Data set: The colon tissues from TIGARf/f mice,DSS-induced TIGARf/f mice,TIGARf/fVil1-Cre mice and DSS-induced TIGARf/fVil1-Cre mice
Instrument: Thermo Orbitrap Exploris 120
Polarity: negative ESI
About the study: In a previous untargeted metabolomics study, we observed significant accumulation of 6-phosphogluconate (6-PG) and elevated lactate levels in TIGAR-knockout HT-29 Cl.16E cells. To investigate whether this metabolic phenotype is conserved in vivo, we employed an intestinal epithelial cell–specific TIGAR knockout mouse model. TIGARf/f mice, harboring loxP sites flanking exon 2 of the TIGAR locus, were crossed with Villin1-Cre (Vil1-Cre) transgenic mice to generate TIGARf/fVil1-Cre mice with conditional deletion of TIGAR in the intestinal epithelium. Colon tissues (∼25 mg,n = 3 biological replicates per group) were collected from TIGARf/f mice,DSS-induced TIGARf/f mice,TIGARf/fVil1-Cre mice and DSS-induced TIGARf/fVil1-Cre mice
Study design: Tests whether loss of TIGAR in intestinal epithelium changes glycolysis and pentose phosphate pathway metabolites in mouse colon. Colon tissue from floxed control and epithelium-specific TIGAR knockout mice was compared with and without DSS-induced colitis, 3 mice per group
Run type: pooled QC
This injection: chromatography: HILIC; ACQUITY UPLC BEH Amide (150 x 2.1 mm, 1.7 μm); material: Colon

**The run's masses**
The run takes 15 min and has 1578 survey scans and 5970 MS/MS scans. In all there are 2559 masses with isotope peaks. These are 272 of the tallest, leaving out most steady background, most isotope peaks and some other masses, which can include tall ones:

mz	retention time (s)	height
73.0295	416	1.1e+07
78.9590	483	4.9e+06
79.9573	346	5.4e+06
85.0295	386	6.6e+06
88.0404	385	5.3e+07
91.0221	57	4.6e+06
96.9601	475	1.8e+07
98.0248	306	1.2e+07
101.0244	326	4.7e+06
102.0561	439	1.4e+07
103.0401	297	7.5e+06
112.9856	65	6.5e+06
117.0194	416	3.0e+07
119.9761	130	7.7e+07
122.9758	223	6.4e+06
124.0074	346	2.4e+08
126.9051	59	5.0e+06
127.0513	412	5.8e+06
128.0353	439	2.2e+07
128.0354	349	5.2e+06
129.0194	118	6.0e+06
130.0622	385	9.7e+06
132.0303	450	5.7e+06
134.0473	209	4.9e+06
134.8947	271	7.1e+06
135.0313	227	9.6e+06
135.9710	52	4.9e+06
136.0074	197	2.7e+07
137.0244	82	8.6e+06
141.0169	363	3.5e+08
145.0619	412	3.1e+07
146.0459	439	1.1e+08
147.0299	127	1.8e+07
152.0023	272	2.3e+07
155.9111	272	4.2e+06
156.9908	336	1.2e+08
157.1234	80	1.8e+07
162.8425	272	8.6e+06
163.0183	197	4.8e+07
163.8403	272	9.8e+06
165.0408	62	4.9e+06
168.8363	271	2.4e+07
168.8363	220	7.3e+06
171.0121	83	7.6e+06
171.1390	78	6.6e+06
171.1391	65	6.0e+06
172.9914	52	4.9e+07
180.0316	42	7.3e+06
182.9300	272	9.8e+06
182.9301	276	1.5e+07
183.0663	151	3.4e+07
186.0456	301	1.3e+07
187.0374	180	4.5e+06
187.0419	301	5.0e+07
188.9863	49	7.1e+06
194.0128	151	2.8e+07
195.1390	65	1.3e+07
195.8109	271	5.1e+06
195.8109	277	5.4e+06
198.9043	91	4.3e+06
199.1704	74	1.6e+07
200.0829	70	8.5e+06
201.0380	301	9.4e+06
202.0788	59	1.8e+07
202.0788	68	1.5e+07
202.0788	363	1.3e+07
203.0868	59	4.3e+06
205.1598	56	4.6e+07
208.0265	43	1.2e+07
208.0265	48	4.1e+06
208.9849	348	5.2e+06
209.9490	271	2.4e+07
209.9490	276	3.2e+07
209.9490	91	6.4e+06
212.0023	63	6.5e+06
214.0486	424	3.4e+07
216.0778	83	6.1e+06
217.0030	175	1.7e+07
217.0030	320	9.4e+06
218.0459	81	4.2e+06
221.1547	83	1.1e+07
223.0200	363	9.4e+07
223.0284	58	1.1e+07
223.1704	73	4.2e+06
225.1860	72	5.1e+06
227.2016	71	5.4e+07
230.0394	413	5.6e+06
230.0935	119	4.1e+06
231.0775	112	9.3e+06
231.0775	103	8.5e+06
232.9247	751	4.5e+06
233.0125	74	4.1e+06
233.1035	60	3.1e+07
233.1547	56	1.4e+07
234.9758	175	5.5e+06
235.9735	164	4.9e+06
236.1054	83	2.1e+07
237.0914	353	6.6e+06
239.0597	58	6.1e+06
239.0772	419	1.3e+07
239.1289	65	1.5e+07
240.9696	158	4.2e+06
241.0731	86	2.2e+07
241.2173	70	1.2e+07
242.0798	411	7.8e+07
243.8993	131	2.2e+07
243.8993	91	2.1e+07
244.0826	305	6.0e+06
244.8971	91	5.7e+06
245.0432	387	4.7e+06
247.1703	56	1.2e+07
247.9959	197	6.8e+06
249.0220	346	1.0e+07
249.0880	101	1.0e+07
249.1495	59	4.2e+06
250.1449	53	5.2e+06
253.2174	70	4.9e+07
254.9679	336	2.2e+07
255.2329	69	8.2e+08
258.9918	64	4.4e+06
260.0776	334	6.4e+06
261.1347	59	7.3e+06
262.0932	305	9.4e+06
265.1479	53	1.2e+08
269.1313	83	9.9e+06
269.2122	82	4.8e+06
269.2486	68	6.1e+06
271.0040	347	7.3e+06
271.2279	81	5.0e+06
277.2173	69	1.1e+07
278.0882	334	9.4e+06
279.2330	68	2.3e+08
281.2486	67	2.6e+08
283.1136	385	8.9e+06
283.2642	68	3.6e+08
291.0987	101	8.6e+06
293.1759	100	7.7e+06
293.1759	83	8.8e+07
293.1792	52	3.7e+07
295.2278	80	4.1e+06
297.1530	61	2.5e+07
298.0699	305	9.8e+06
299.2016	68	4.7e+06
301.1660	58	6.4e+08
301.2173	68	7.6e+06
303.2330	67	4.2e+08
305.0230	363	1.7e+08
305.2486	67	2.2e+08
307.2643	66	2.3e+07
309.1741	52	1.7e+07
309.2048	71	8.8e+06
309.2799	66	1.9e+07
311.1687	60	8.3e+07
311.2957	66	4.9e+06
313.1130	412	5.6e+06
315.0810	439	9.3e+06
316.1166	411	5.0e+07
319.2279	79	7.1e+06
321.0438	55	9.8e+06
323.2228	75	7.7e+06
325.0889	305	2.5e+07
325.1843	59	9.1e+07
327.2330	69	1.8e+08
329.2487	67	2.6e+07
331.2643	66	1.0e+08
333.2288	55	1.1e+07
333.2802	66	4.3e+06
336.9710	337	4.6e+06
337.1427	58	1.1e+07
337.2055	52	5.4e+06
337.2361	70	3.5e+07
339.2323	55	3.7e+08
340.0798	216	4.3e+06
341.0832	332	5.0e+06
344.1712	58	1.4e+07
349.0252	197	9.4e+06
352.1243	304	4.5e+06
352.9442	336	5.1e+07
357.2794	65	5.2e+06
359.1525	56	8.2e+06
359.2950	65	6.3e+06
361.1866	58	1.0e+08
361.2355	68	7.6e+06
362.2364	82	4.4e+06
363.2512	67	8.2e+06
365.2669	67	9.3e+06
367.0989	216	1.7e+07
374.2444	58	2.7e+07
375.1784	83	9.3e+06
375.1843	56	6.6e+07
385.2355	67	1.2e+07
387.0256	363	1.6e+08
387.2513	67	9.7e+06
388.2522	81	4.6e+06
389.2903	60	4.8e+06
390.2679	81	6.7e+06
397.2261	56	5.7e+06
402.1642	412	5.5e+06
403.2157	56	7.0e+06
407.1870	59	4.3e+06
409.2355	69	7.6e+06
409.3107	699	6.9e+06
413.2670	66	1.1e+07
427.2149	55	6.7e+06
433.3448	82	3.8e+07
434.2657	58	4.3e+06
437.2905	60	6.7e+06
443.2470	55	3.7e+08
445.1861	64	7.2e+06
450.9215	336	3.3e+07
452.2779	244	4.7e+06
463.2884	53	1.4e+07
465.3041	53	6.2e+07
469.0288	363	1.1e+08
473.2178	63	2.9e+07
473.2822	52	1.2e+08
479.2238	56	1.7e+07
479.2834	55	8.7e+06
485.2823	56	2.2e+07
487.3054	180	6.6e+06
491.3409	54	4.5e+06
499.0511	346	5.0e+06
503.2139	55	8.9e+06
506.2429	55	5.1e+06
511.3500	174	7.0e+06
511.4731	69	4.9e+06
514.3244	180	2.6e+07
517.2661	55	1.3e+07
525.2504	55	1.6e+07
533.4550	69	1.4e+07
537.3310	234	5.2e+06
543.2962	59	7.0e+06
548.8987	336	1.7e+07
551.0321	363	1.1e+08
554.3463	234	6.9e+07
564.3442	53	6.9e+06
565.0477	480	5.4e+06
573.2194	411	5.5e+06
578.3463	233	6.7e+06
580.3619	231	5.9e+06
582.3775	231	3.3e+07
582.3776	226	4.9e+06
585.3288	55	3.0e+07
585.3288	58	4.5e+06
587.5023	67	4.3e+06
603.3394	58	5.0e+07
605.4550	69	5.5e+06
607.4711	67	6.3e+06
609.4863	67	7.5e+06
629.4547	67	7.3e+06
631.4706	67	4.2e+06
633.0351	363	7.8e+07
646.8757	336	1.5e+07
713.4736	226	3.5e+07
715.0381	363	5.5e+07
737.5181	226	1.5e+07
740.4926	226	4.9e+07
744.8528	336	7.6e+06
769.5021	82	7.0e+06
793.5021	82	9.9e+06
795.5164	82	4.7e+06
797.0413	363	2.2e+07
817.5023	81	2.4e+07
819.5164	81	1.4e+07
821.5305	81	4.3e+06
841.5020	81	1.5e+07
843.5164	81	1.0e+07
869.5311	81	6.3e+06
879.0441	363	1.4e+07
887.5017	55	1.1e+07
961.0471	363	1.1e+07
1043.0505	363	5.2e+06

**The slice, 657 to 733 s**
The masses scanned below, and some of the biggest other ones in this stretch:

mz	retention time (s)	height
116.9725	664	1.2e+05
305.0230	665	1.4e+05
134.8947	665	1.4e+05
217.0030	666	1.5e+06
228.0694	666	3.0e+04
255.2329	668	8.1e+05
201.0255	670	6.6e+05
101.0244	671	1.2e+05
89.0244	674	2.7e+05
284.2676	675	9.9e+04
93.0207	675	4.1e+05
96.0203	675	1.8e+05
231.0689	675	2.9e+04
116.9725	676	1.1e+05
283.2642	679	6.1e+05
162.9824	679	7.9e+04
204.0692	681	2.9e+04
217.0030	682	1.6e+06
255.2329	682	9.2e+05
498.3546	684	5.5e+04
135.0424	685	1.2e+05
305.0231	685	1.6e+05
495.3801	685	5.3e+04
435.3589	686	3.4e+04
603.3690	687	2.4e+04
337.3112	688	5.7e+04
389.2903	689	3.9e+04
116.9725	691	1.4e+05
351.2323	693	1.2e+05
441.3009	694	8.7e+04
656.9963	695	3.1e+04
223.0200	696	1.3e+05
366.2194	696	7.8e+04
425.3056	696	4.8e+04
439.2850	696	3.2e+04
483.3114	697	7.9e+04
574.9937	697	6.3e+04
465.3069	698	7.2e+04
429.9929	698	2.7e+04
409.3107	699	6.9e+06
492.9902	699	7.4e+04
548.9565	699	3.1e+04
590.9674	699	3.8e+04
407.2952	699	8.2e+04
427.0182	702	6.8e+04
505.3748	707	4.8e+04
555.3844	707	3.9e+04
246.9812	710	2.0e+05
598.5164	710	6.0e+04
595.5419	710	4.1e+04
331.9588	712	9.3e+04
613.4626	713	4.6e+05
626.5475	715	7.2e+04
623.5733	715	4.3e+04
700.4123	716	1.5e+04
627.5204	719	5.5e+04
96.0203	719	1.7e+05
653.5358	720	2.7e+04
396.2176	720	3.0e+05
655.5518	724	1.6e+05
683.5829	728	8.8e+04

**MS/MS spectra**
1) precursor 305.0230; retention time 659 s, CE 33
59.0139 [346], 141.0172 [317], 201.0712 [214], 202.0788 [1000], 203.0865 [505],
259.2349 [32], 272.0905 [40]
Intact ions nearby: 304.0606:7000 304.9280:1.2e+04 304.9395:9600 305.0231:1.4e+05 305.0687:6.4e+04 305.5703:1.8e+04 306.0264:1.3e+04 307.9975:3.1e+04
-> Likely salt cluster ion: C8H12O8Na3-. A better scan would help confirm this. Confidence 0.95.

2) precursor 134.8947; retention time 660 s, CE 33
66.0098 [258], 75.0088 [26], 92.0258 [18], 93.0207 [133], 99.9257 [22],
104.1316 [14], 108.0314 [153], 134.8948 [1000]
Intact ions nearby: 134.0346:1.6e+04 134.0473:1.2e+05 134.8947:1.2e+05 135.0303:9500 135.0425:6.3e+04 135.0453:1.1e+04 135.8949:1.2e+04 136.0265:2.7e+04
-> No confident match or formula.

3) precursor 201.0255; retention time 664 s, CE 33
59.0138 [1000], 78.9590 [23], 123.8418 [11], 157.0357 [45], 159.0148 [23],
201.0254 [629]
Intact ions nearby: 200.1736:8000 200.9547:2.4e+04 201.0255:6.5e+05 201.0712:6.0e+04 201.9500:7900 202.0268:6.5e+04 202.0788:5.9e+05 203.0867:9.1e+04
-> Formula candidates: C5H13O4S2- 0.15.

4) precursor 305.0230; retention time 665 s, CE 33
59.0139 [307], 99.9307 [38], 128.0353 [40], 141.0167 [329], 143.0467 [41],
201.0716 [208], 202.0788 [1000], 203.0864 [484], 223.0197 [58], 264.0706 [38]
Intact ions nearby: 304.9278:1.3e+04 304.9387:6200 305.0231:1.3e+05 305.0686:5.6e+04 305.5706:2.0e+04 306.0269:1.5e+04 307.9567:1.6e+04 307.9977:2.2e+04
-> Likely salt cluster ion: C8H12O8Na3-. A better scan would help confirm this. Confidence 0.95.

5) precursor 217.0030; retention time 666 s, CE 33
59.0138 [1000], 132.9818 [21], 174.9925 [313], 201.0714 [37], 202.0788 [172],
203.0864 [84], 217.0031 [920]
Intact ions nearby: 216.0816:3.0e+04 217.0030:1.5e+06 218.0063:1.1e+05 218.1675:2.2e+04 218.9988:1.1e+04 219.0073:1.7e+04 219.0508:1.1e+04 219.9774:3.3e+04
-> Losses from the precursor: C2H2O to 174.9925. Fragments with one fitting formula: 59.0138 C2H3O2-.

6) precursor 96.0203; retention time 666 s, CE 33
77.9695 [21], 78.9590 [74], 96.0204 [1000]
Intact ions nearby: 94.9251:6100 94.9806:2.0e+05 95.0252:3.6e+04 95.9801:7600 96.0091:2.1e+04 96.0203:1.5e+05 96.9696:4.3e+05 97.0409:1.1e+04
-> Reads as inorganic or metal-containing ion. A better scan would help confirm this. Confidence 0.78.

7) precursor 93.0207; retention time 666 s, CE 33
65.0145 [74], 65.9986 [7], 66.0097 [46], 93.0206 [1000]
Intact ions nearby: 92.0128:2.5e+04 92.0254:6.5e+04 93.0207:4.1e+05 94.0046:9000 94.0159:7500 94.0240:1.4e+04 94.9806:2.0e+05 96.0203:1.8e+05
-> Ion C3HN4-, likely [M-H]- of C3H2N4; structure open.

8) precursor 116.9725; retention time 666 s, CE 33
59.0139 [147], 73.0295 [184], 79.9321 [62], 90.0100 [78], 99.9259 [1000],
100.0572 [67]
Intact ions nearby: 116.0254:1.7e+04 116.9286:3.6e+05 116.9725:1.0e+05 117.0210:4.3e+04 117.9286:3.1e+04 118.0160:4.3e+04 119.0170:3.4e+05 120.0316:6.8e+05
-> Unassigned. The spectrum may be mixed.

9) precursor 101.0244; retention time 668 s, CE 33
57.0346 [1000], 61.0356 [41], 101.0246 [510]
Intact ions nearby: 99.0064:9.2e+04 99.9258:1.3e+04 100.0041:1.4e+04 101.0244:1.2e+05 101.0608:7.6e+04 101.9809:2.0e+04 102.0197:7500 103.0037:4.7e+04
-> Ion formula C4H5O3-; adduct and structure open. A better scan would help confirm this. Confidence 0.98.
Assigned peaks: 57.0346 C3H5O- (loss of CO2); 101.0246 C4H5O3- precursor

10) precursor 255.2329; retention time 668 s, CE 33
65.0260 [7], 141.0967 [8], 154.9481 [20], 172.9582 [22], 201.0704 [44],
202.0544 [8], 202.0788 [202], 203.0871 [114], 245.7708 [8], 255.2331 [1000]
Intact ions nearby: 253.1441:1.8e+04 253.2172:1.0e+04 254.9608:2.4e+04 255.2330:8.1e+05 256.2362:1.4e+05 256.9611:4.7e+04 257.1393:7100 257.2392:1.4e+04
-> Ion C16H31O2-, likely [M-H]- of C16H32O2; structure open.

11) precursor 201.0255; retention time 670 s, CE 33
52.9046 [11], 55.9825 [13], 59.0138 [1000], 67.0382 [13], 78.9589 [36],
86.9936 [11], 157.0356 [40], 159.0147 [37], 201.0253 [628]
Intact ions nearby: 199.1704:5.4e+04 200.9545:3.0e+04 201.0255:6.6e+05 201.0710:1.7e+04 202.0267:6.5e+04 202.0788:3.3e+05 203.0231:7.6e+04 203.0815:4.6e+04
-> Formula candidates: C5H13O4S2- 0.09.

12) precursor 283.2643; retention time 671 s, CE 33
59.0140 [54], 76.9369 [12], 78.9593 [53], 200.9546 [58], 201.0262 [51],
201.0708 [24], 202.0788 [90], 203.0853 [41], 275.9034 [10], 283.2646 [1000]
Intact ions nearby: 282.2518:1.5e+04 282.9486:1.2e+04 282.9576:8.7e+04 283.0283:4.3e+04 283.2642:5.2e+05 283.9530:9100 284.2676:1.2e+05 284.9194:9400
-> Ion C18H35O2-, likely [M-H]- of C18H36O2; structure open.

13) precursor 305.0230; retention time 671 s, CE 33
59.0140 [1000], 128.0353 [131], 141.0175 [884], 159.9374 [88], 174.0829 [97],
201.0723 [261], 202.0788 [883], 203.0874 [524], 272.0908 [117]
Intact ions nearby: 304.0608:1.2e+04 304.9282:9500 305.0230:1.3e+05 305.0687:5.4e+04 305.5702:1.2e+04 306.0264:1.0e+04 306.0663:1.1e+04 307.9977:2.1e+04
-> Likely salt cluster ion: C8H12O8Na3-. Confidence 0.97.

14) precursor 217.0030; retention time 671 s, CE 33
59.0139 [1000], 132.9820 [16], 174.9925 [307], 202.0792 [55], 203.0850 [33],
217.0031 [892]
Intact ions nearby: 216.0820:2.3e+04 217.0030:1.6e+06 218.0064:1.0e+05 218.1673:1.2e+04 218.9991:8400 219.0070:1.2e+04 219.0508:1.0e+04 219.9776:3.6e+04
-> Losses from the precursor: C2H2O to 174.9925. Fragments with one fitting formula: 59.0139 C2H3O2-.

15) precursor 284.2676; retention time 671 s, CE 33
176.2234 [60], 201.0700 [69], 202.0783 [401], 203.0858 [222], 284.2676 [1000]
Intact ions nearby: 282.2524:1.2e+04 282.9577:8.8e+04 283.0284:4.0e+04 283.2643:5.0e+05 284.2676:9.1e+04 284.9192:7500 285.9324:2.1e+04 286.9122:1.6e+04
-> Ion formula C18H35O2-; adduct and structure open. The selected precursor is its M+1 isotope peak.

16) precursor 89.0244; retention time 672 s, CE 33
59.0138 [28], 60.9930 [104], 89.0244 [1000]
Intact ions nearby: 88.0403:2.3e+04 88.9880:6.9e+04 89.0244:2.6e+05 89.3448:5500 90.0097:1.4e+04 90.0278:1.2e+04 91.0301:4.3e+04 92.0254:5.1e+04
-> [M-H]- of C3H6O3; probably Dihydroxyacetone, O=C(CO)CO or a near isomer. Confidence 0.72.
Assigned peaks: 59.0138 C2H3O2- (loss of CH2O); 60.9930 CHO3- (loss of C2H4); 89.0244 C3H5O3- precursor
Ranked candidates for C3H6O3 [M-H]-: Dihydroxyacetone, O=C(CO)CO: 0.26; Lactic acid, CC(O)C(=O)O: 0.15; 3-hydroxypropionic acid, O=C(O)CCO: 0.07; something else: 0.52

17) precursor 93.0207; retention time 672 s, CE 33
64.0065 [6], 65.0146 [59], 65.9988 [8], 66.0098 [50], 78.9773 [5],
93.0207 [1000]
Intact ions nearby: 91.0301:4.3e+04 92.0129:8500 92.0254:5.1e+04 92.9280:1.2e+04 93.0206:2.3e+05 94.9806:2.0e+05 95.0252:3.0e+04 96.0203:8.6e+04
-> Ion C3HN4-, likely [M-H]- of C3H2N4; structure open.

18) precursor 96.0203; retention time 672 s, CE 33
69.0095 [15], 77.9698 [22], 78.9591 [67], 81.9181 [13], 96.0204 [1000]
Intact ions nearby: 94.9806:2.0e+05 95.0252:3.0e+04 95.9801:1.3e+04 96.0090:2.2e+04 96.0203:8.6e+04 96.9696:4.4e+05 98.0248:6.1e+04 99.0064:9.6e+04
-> Reads as inorganic or metal-containing ion. A better scan would help confirm this. Confidence 0.78.

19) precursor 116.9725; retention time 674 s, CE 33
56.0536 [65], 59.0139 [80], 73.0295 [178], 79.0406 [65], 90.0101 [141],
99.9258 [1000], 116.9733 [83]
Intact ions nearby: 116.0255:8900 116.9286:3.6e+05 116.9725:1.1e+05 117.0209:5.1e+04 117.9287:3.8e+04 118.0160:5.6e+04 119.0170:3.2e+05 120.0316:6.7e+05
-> No confident match or formula. The spectrum may be mixed.

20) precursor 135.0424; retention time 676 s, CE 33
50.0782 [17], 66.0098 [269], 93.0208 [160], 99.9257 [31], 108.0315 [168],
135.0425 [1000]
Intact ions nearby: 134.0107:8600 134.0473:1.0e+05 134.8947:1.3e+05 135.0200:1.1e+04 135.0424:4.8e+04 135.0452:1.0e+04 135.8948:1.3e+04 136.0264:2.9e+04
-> Ion C4H3N6-, likely [M-H]- of C4H4N6; structure open. Confidence 0.99.

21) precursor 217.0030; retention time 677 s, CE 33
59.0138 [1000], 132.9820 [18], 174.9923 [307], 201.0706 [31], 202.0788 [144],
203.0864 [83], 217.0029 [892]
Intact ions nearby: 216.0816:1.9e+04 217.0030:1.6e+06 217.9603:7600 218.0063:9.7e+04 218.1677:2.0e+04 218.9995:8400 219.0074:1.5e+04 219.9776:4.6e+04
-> Losses from the precursor: C2H2O to 174.9923. Fragments with one fitting formula: 59.0138 C2H3O2-.

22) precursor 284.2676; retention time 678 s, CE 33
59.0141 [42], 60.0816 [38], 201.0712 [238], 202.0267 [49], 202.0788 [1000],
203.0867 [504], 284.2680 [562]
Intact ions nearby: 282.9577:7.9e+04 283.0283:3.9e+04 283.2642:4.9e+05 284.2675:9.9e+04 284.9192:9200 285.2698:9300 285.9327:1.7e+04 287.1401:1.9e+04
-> Ion formula C18H35O2-; adduct and structure open. The selected precursor is its M+1 isotope peak.

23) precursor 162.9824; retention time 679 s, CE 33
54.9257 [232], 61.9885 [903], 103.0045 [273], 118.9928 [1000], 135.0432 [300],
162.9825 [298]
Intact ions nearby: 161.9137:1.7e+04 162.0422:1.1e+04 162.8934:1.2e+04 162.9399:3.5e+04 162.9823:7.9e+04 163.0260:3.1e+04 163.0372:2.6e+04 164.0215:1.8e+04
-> Best ion formula, uncertain: C3F5O2-. The spectrum may be mixed.

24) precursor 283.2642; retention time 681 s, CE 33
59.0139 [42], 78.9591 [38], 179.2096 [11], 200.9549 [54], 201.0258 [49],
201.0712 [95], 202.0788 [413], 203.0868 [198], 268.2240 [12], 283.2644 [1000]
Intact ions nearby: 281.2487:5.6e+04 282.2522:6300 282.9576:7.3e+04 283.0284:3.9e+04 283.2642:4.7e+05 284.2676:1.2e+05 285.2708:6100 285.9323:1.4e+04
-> Ion C18H35O2-, likely [M-H]- of C18H36O2; structure open.

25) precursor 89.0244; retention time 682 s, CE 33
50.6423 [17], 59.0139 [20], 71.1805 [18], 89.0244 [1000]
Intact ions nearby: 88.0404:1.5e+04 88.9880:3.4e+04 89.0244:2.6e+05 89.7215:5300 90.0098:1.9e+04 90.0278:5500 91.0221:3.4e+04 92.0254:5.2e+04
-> Ion formula C3H5O3-; adduct and structure open. A better scan would help confirm this.

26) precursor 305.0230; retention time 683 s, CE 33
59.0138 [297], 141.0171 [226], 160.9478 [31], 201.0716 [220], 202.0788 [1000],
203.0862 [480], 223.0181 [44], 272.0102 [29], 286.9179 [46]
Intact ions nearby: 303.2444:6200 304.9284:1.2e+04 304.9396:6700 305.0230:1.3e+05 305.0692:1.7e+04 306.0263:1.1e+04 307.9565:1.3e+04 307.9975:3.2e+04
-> Likely salt cluster ion: C8H12O8Na3-. A better scan would help confirm this. Confidence 0.95.

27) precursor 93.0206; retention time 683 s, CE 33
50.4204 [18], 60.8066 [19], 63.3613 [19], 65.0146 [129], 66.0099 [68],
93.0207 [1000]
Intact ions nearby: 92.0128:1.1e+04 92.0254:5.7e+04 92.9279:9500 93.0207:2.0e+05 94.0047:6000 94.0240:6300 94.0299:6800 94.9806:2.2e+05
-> Ion C3HN4-, likely [M-H]- of C3H2N4; structure open.

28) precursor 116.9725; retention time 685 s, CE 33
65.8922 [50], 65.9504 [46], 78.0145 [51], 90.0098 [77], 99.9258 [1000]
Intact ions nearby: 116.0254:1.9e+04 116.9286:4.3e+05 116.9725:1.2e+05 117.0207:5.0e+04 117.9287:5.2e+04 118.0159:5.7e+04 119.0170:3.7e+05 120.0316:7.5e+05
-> Reads as inorganic or metal-containing ion. Confidence 0.65. The spectrum may be mixed.

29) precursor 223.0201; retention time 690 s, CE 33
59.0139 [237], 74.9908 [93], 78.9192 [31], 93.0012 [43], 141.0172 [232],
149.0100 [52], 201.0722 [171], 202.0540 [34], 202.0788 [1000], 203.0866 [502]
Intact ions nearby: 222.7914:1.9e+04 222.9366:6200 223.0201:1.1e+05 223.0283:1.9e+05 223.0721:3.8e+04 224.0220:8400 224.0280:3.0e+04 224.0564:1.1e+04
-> Likely salt cluster ion: C6H9O6Na2-. A better scan would help confirm this. Confidence 0.95. The spectrum may be mixed.

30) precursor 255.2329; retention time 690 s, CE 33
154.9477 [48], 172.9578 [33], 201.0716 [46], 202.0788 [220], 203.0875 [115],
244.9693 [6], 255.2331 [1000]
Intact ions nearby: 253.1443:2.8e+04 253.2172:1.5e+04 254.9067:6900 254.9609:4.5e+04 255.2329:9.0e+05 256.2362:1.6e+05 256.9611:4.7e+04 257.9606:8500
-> Ion C16H31O2-, likely [M-H]- of C16H32O2; structure open.

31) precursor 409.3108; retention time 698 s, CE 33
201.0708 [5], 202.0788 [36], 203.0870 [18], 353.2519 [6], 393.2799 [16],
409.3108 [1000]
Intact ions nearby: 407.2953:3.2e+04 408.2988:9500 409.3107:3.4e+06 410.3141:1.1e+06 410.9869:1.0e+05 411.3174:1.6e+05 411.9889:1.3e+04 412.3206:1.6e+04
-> Ion C28H41O2-, likely [M-H]- of C28H42O2; structure open.

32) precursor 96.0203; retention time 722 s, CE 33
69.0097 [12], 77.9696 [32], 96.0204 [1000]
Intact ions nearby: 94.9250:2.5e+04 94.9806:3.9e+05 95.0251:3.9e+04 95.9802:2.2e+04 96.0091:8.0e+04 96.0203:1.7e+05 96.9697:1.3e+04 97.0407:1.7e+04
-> Best ion formula, uncertain: C3H2N3O-.

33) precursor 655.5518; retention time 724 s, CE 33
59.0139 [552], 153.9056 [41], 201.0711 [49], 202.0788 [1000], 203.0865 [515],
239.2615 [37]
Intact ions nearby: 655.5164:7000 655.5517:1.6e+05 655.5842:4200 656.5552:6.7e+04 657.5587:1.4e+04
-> Best ion formula, uncertain: C39H75O7-.

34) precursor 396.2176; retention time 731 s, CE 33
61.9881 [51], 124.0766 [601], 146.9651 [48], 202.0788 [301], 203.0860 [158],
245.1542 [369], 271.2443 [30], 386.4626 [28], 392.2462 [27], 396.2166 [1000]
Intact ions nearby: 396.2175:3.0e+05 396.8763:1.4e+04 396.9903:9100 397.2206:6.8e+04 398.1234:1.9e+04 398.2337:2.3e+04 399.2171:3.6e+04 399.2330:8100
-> Formula C24H31NO4 ([M-H]-), rings plus double bonds: 10. No structure assigned.
Assigned peaks: 124.0766 C7H10NO-; 245.1542 C16H21O2-; 396.2166 C24H30NO4- precursor

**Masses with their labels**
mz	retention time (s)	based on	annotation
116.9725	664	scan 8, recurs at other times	no label (perhaps background, or a peak's tail)
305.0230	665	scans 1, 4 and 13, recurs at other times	probably a salt cluster ion (perhaps background, or a peak's tail)
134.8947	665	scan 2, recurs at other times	no label (perhaps background, or a peak's tail)
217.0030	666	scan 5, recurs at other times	no label (perhaps background, or a peak's tail)
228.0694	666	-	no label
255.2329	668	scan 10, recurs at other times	probably C16H32O2 [M-H]- (perhaps background, or a peak's tail)
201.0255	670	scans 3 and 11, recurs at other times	no label (perhaps background, or a peak's tail)
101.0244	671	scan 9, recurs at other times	probably C4H5O3- (perhaps background, or a peak's tail)
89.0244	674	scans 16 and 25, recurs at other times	likely Dihydroxyacetone or an isomer, C3H6O3 [M-H]- (perhaps background, or a peak's tail)
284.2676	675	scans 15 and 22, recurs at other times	perhaps an isotope peak of C18H35O2- (perhaps background, or a peak's tail)
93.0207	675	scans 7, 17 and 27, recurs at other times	probably C3H2N4 [M-H]- (perhaps background, or a peak's tail)
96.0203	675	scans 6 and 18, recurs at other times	probably an inorganic or metal-containing ion (perhaps background, or a peak's tail)
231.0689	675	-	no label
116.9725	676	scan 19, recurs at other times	no label (perhaps background, or a peak's tail)
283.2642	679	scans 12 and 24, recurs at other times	probably C18H36O2 [M-H]- (perhaps background, or a peak's tail)
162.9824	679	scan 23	tentatively C3F5O2- (the spectrum may be mixed)
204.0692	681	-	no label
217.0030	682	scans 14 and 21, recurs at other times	no label (perhaps background, or a peak's tail)
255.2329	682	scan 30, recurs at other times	probably C16H32O2 [M-H]- (perhaps background, or a peak's tail)
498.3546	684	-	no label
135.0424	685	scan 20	probably C4H4N6 [M-H]-
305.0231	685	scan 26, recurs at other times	probably a salt cluster ion (perhaps background, or a peak's tail)
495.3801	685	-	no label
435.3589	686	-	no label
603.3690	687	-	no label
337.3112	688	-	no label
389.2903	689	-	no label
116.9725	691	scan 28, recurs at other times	probably an inorganic or metal-containing ion (perhaps background, or a peak's tail)
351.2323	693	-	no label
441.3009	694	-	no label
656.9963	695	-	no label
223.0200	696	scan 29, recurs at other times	probably a salt cluster ion (perhaps background, or a peak's tail)
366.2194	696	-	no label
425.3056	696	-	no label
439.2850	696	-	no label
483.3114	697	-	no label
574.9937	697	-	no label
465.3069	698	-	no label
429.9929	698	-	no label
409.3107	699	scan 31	probably C28H42O2 [M-H]-
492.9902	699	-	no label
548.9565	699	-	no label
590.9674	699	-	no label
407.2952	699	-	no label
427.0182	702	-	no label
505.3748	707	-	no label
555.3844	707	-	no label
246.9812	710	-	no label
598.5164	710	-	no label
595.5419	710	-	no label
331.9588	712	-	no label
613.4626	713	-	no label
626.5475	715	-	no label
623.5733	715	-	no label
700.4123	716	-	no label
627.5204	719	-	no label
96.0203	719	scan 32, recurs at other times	tentatively C3H2N3O- (perhaps background, or a peak's tail)
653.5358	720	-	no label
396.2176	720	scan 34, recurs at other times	probably C24H31NO4 [M-H]- (perhaps background, or a peak's tail)
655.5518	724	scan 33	tentatively C39H75O7-
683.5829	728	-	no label